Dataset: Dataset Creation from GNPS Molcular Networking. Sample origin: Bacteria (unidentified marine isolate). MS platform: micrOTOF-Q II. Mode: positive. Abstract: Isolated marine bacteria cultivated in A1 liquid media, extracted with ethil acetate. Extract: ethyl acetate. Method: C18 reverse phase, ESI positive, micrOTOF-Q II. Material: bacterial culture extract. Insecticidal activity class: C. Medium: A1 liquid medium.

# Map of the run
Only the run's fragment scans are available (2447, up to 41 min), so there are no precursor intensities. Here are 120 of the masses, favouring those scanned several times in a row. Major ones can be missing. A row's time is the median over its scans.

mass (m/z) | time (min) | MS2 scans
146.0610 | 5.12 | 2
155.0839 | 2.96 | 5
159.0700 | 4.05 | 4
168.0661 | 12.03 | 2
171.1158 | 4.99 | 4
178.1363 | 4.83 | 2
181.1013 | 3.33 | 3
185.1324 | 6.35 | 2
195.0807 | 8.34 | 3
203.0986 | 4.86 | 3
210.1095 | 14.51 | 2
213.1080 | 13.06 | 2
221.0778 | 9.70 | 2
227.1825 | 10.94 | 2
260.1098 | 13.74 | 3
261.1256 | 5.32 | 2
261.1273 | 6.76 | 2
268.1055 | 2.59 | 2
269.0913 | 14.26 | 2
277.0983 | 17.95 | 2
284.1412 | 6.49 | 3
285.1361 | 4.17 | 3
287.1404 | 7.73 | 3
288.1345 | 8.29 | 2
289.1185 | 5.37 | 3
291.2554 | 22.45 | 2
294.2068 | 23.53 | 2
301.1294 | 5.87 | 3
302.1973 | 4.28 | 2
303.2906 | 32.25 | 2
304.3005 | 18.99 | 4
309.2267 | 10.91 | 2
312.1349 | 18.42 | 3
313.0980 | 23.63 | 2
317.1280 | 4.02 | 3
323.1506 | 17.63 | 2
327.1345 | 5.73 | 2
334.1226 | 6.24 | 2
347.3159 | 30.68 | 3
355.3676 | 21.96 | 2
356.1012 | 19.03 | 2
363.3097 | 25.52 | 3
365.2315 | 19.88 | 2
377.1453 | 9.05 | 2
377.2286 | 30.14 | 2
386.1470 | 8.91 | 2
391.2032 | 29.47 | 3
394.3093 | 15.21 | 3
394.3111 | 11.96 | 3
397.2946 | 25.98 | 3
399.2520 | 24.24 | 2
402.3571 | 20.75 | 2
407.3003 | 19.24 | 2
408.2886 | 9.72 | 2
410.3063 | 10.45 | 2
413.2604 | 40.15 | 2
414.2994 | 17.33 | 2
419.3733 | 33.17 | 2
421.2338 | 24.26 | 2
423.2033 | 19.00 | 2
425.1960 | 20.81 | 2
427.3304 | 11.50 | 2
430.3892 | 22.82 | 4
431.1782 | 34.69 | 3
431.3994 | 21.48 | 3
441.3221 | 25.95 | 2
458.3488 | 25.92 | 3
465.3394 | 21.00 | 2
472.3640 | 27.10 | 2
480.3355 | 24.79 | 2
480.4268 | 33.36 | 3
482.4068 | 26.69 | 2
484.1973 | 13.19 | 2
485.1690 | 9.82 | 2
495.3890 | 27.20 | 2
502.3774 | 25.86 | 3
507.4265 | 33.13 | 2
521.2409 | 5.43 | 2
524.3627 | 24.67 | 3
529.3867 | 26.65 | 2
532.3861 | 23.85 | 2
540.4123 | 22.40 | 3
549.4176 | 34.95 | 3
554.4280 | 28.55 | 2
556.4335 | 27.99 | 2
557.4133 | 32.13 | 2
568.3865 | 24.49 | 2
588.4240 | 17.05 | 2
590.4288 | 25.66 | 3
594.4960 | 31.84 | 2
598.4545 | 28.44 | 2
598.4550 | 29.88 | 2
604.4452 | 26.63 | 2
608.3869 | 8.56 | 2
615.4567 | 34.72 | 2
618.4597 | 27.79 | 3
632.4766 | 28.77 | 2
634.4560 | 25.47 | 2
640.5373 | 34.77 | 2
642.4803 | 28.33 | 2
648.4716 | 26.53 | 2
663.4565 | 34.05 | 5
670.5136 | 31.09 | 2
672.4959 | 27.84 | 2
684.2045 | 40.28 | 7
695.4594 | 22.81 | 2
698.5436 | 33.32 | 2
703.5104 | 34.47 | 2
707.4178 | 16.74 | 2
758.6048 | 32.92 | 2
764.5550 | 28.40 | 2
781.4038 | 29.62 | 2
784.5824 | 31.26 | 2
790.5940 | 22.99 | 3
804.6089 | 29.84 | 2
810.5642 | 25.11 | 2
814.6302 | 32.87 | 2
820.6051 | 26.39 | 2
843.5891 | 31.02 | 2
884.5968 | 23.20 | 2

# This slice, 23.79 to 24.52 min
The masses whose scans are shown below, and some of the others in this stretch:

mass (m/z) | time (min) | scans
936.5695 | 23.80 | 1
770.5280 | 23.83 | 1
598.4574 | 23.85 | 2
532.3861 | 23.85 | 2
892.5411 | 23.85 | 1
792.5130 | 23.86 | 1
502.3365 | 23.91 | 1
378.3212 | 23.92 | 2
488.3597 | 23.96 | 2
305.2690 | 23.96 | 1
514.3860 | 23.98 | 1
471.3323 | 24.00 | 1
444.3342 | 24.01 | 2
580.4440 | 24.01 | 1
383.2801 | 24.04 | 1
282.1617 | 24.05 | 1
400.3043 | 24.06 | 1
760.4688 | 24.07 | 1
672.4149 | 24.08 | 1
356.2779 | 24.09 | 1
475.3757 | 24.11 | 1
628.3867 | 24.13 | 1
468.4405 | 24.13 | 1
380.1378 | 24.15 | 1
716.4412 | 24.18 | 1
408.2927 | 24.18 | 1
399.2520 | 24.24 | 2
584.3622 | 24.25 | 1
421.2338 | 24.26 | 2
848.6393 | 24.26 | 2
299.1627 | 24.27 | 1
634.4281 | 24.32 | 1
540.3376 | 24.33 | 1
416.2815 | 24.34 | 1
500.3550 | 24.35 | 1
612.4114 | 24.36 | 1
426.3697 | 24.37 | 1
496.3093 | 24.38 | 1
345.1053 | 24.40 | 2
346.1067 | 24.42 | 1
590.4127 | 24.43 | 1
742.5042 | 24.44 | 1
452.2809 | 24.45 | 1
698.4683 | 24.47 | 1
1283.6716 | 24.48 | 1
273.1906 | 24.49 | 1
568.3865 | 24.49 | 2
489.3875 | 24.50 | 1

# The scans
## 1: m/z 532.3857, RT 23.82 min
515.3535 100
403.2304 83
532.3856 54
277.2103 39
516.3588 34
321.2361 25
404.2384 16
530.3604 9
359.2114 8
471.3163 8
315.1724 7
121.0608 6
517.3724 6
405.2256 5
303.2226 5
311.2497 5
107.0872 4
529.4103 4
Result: [M+NH4]+ of C28H50O8; best candidate, uncertain: CC(C)(C)CC(C)(C)c1ccc(OCCOCCOCCOCCOCCOCCOCCO)cc1. Estimated probability 0.60. Class: Benzene and substituted derivatives.
Candidates for C28H50O8 [M+NH4]+, with the chance of each: CC(C)(C)CC(C)(C)c1ccc(OCCOCCOCCOCCOCCOCCOCCO)cc1, p=60%; CCCCCC(C)(C)c1ccc(OCCOCCOCCOCCOCCOCCOCCO)cc1, p=3%; none of these, p=37%
Peak formulas, by exact mass: 403.2304 C20H35O8+; 515.3535 C28H51O8+ loss of NH3; 532.3856 precursor

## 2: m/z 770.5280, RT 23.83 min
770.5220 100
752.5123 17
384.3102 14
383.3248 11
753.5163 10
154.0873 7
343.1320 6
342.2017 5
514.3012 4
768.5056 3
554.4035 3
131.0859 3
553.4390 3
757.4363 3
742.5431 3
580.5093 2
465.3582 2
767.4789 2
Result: Precursor loses H2O to 752.5123. Low-mass fragments fit 154.0873 C8H12NO2+.

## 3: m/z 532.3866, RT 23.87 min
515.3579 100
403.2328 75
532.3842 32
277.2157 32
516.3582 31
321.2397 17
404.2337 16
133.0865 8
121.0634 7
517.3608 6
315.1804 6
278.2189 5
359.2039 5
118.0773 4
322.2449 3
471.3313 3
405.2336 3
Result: [M+NH4]+ of C28H50O8; best candidate, uncertain: CC(C)(C)CC(C)(C)c1ccc(OCCOCCOCCOCCOCCOCCOCCO)cc1. Estimated probability 0.64. Class: Benzene and substituted derivatives.
Candidates for C28H50O8 [M+NH4]+, with the chance of each: CC(C)(C)CC(C)(C)c1ccc(OCCOCCOCCOCCOCCOCCOCCO)cc1, p=64%; CCCCCC(C)(C)c1ccc(OCCOCCOCCOCCOCCOCCOCCO)cc1, p=3%; none of these, p=33%
Peak formulas, by exact mass: 121.0634 C8H9O+; 277.2157 C18H29O2+; 315.1804 C16H27O6+; 359.2039 C18H31O7+; 403.2328 C20H35O8+; 515.3579 C28H51O8+ loss of NH3; 532.3842 precursor

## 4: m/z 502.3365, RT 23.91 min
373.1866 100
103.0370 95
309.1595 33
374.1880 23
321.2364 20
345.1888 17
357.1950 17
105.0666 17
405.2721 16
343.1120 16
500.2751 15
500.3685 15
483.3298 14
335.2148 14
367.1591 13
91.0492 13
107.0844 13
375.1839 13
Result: Low-mass fragments fit 103.0370 C4H7O3+.

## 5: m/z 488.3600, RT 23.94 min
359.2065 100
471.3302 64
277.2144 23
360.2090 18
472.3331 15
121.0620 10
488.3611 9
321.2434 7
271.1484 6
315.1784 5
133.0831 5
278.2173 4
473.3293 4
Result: Likely CC(C)(C)CC(C)(C)c1ccc(OCCOCCOCCOCCOCCOCCO)cc1 (C26H46O7, [M+NH4]+). Estimated probability 0.73. Class: Benzene and substituted derivatives.
Candidates for C26H46O7 [M+NH4]+, with the chance of each: CC(C)(C)CC(C)(C)c1ccc(OCCOCCOCCOCCOCCOCCO)cc1, p=73%; none of these, p=27%
Peak formulas, by exact mass: 315.1784 C16H27O6+; 359.2065 C18H31O7+ (*c1ccc(OCCOCCOCCOCCOCCOCCO)cc1); 471.3302 C26H47O7+ loss of NH3; 488.3611 precursor

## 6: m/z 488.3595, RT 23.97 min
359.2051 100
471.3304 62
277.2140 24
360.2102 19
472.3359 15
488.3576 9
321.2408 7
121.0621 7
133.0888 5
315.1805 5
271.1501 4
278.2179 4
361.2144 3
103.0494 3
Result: Likely CC(C)(C)CC(C)(C)c1ccc(OCCOCCOCCOCCOCCOCCO)cc1 (C26H46O7, [M+NH4]+). Estimated probability 0.73. Class: Benzene and substituted derivatives.
Candidates for C26H46O7 [M+NH4]+, with the chance of each: CC(C)(C)CC(C)(C)c1ccc(OCCOCCOCCOCCOCCOCCO)cc1, p=73%; none of these, p=27%
Peak formulas, by exact mass: 271.1501 C14H23O5+; 315.1805 C16H27O6+; 359.2051 C18H31O7+ (*c1ccc(OCCOCCOCCOCCOCCOCCO)cc1); 471.3304 C26H47O7+ loss of NH3; 488.3576 precursor

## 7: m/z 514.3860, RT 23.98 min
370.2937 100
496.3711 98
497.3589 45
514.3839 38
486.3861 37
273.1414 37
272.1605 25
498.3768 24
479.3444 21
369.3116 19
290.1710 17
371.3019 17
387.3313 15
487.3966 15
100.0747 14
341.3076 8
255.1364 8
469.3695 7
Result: Candidate ion formulas, none certain: C27H52N3O6+ 0.53; C32H52NO4+ 0.36. Assuming C27H52N3O6+: assigned ions: 497.3589 C27H49N2O6+, 496.3711 C27H50N3O5+, 486.3861 C26H52N3O5+, 479.3444 C27H47N2O5+, 371.3019 C24H39N2O+, 370.2937 C21H40NO4+, 290.1710 C12H24N3O5+, 273.1414 C12H21N2O5+, 255.1364 C17H19O2+, 100.0747 C5H10NO+. Precursor loses NH3 to 497.3589, H2O to 496.3711, CO to 486.3861, H2O + NH3 to 479.3444.

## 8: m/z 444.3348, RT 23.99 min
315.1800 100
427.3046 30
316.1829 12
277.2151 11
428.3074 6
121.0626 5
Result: Likely CC(C)(C)CC(C)(C)c1ccc(OCCOCCOCCOCCOCCO)cc1 (C24H42O6, [M+NH4]+). Estimated probability 0.74.
Candidates for C24H42O6 [M+NH4]+, with the chance of each: CC(C)(C)CC(C)(C)c1ccc(OCCOCCOCCOCCOCCO)cc1, p=74%; none of these, p=26%
Peak formulas, by exact mass: 121.0626 C8H9O+; 315.1800 C16H27O6+ (*c1ccc(OCCOCCOCCOCCOCCO)cc1); 427.3046 C24H43O6+ loss of NH3

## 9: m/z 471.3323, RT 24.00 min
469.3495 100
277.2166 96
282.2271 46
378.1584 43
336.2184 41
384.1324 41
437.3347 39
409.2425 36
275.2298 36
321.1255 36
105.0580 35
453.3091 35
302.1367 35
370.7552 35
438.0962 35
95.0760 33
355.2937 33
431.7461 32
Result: Comes out with scan 5, and together they fit one molecule, C26H46O7, as [M+NH4]+ there and [M+H]+ here. That would make the ion C26H47O7+.

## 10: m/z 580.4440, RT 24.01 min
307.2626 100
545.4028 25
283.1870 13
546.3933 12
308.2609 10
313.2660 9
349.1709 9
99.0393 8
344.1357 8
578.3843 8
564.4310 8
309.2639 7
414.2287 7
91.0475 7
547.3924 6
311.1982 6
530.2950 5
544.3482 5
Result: Tentative composition C30H62NO9+. This scan alone may not settle the call. Estimated probability 0.79.
Candidates for C30H58O9 [M+NH4]+, with the chance of each: CCCCCCC(O)CC=CCCCCCCCC(=O)OCCOCCOCCOCCOCCOCCO (in silico), p=10%; none of these, p=90%
Peak formulas, by exact mass: 283.1870 C16H27O4+; 307.2626 C20H35O2+; 311.1982 C21H27O2+; 545.4028 C30H57O8+ loss of H2O + NH3; 546.3933 C29H56NO8+

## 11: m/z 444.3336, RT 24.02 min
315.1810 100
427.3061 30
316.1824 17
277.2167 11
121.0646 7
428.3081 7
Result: Likely CC(C)(C)CC(C)(C)c1ccc(OCCOCCOCCOCCOCCO)cc1 (C24H42O6, [M+NH4]+). Estimated probability 0.74.
Candidates for C24H42O6 [M+NH4]+, with the chance of each: CC(C)(C)CC(C)(C)c1ccc(OCCOCCOCCOCCOCCO)cc1, p=74%; none of these, p=26%
Peak formulas, by exact mass: 121.0646 C8H9O+; 315.1810 C16H27O6+ (*c1ccc(OCCOCCOCCOCCOCCO)cc1); 427.3061 C24H43O6+ loss of NH3

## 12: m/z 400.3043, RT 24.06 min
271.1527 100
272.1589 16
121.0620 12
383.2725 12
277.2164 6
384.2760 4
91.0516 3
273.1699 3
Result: [M+NH4]+ of C22H38O5; best candidate, uncertain: Triton X-45(n=4), CC(C)(C)CC(C)(C)c1ccc(OCCOCCOCCOCCO)cc1. This scan alone may not settle the call. Estimated probability 0.53.
Candidates for C22H38O5 [M+NH4]+, with the chance of each: Triton X-45(n=4), CC(C)(C)CC(C)(C)c1ccc(OCCOCCOCCOCCO)cc1, p=53%; none of these, p=47%
Peak formulas, by exact mass: 271.1527 C14H23O5+

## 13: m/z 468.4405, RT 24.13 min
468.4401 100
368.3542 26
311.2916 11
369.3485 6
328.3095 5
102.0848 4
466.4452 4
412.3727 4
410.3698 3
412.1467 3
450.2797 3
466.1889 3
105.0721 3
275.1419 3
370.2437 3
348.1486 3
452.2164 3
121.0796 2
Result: Tentative composition C29H58NO3+. Estimated probability 0.59.
Peak formulas, by exact mass: 311.2916 C20H39O2+; 368.3542 C23H46NO2+; 369.3485 C27H45+; 412.3727 C25H50NO3+ loss of C4H8; 468.4401 precursor

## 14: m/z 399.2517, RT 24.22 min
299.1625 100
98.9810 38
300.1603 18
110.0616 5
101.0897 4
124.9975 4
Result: Tentatively Tri(butoxyethyl)phosphate, CCCCOCCOP(=O)(OCCOCCCC)OCCOCCCC or a related isomer (C18H39O7P, [M+H]+). Estimated probability 0.55. Class: Organic phosphoric acids and derivatives.
Candidates for C18H39O7P [M+H]+, with the chance of each: Tri(butoxyethyl)phosphate, CCCCOCCOP(=O)(OCCOCCCC)OCCOCCCC, p=51%; tris[1-(2-methylpropoxy)ethyl] phosphate, CC(C)COC(C)OP(=O)(OC(C)OCC(C)C)OC(C)OCC(C)C, p=17%; tris(1-propoxypropyl) phosphate, CCCOC(CC)OP(=O)(OC(CC)OCCC)OC(CC)OCCC, p=10%; none of these, p=22%
Peak formulas, by exact mass: 299.1625 C12H28O6P+

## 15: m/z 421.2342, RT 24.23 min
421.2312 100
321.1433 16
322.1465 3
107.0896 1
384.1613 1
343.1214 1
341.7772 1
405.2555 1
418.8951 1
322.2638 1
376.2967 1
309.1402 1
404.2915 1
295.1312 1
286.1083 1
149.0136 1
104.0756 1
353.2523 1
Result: Elutes with scan 14, and the two masses fit one molecule, C18H39O7P, as [M+H]+ there and [M+Na]+ here. [M+Na]+ of C18H39O7P; best candidate, uncertain: Tri(butoxyethyl)phosphate, CCCCOCCOP(=O)(OCCOCCCC)OCCOCCCC. Estimated probability 0.57. Class: Organic phosphoric acids and derivatives. Another ion of the same compound would help confirm this.
Peak formulas, by exact mass: 321.1433 C12H27NaO6P+; 421.2312 precursor

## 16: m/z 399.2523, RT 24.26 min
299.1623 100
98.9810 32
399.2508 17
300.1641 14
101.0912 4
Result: [M+H]+ of C18H39O7P; best candidate, uncertain: Tri(butoxyethyl)phosphate, CCCCOCCOP(=O)(OCCOCCCC)OCCOCCCC. Estimated probability 0.61. Class: Organic phosphoric acids and derivatives.
Candidates for C18H39O7P [M+H]+, with the chance of each: Tri(butoxyethyl)phosphate, CCCCOCCOP(=O)(OCCOCCCC)OCCOCCCC, p=67%; tris(3-propoxypropyl) phosphate, CCCOCCCOP(=O)(OCCCOCCC)OCCCOCCC, p=4%; none of these, p=29%
Peak formulas, by exact mass: 299.1623 C12H28O6P+; 399.2508 precursor

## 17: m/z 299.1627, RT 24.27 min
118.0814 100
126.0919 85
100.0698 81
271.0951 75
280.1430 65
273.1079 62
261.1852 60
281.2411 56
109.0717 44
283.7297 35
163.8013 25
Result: Composition C12H28O6P+; not identified further. Possibly formed in the source. Some main peaks are unassigned, so the spectrum may be mixed.

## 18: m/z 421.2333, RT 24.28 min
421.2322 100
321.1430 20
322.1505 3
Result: Appears at about the same time as scan 14, and together they fit one molecule, C18H39O7P, as [M+H]+ there and [M+Na]+ here. Likely Tri(butoxyethyl)phosphate, CCCCOCCOP(=O)(OCCOCCCC)OCCOCCCC (C18H39O7P, [M+Na]+). Estimated probability 0.90.
Candidates for C18H39O7P [M+Na]+, with the chance of each: Tri(butoxyethyl)phosphate, CCCCOCCOP(=O)(OCCOCCCC)OCCOCCCC, p=90%; none of these, p=10%
Peak formulas, by exact mass: 321.1430 C12H27NaO6P+; 421.2322 precursor

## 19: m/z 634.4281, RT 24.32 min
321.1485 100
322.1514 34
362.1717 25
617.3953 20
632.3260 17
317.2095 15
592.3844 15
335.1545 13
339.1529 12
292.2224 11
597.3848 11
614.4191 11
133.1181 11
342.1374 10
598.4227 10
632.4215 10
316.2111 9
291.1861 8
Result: Precursor loses NH3 to 617.3953, HF to 614.4191.

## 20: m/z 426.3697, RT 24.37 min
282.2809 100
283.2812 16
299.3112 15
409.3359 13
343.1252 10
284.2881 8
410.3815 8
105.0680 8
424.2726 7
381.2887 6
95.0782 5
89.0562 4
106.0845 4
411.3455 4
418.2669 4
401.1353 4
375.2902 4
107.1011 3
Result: Candidate ion formulas, none certain: C29H48NO+ 0.16.

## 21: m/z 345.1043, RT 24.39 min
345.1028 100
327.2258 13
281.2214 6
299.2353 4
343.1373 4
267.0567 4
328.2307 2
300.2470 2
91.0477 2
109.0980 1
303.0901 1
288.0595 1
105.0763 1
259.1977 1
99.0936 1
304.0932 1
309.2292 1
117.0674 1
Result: Precursor loses C2H2O to 303.0901, C6H6 to 267.0567.

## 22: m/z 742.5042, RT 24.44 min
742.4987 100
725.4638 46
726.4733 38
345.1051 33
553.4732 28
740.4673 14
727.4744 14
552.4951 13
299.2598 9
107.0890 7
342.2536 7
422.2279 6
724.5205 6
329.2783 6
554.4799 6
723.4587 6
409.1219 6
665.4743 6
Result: Candidate ion formulas, none certain: C40H73NO9P+ 0.34.

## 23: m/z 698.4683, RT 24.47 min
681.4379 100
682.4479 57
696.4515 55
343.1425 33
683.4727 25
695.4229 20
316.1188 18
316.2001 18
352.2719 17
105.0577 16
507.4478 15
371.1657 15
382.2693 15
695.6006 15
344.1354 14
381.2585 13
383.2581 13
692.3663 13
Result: Candidate ion formulas, none certain: C38H69NO8P+ 0.13; C41H64NO8+ 0.12; C38H68NO8S+ 0.11. Precursor loses NH3 to 681.4379.

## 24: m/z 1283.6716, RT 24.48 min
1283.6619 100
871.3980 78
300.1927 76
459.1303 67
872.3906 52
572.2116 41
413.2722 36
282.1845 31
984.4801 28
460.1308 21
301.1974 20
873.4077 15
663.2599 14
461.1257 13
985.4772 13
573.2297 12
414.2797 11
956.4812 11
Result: Tentatively Actinomycin Pip 2, Cc1c2oc3c(C)ccc(C(=O)NC4C(O)=NC(C(C)C)C(=O)N5CCCCC5C(=O)N(C)CC(=O)N(C)C(C(C)C)C(=O)OC4C)c3nc-2c(C(=O)NC2C(O)=NC(C(C)C)C(=O)N3CCCCC3C(=O)N(C)CC(=O)N(C)C(C(C)C)C(=O)OC2C)c(N)c1=O or a related isomer (C64H90N12O16, [M+H]+). Estimated probability 0.50. Class: Peptidomimetics.

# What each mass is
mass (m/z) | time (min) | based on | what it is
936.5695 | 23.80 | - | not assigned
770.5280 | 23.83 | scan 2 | not assigned
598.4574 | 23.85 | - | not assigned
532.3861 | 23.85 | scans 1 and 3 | tentatively CC(C)(C)CC(C)(C)c1ccc(OCCOCCOCCOCCOCCOCCOCCO)cc1, C28H50O8 [M+NH4]+, usually a lab contaminant
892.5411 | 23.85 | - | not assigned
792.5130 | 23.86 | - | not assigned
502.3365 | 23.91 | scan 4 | not assigned
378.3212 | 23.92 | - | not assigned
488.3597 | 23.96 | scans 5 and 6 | likely CC(C)(C)CC(C)(C)c1ccc(OCCOCCOCCOCCOCCOCCO)cc1, C26H46O7 [M+NH4]+, usually a lab contaminant
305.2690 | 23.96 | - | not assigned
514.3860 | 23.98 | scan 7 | not assigned
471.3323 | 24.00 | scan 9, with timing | probably [M+H]+ of the molecule that gives 488.3597 (C26H46O7), usually a lab contaminant
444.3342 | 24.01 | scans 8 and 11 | likely CC(C)(C)CC(C)(C)c1ccc(OCCOCCOCCOCCOCCO)cc1, C24H42O6 [M+NH4]+, usually a lab contaminant
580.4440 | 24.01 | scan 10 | tentatively C30H62NO9+
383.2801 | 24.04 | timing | probably [M+H]+ of the molecule that gives 400.3043 (tentatively Triton X-45(n=4)), usually a lab contaminant
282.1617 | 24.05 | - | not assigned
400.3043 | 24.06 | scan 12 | tentatively Triton X-45(n=4), C22H38O5 [M+NH4]+, usually a lab contaminant
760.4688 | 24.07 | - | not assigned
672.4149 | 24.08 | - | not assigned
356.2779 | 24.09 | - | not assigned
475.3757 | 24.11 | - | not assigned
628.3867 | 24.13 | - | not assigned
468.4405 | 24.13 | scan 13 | tentatively C29H58NO3+
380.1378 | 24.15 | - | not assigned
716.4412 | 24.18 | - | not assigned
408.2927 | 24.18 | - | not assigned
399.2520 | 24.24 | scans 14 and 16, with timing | probably [M+H]+ of the molecule that gives 421.2338 (likely Tri(butoxyethyl)phosphate), usually a lab contaminant
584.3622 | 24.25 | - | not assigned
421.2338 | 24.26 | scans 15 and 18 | likely Tri(butoxyethyl)phosphate, C18H39O7P [M+Na]+, usually a lab contaminant
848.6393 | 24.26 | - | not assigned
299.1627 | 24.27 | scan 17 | probably C12H28O6P+ (the spectrum may be mixed)
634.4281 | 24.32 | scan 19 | not assigned
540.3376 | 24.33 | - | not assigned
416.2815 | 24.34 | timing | probably [M+NH4]+ of the molecule that gives 421.2338 (likely Tri(butoxyethyl)phosphate), usually a lab contaminant
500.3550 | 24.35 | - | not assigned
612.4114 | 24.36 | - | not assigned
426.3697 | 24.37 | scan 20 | not assigned
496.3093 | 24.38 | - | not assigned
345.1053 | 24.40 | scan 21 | not assigned
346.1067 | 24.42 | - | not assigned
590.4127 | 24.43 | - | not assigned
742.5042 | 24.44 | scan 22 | not assigned
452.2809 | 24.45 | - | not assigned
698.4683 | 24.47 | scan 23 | not assigned
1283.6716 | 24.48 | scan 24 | tentatively Actinomycin Pip 2 or an isomer, C64H90N12O16 [M+H]+
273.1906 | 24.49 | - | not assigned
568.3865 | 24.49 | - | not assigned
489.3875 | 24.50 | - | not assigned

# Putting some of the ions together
- At 23.96 min, 2 masses probably come from one molecule, likely CC(C)(C)CC(C)(C)c1ccc(OCCOCCOCCOCCOCCOCCO)cc1 (C26H46O7), usually a lab contaminant: 488.3597 [M+NH4]+ and 471.3323 [M+H]+.
- At 24.06 min, 2 masses probably come from one molecule, tentatively Triton X-45(n=4) (C22H38O5), usually a lab contaminant: 400.3043 [M+NH4]+ and 383.2801 [M+H]+.
- At 24.26 min, 3 masses probably come from one molecule, likely Tri(butoxyethyl)phosphate (C18H39O7P), usually a lab contaminant: 421.2338 [M+Na]+, 399.2520 [M+H]+ and 416.2815 [M+NH4]+.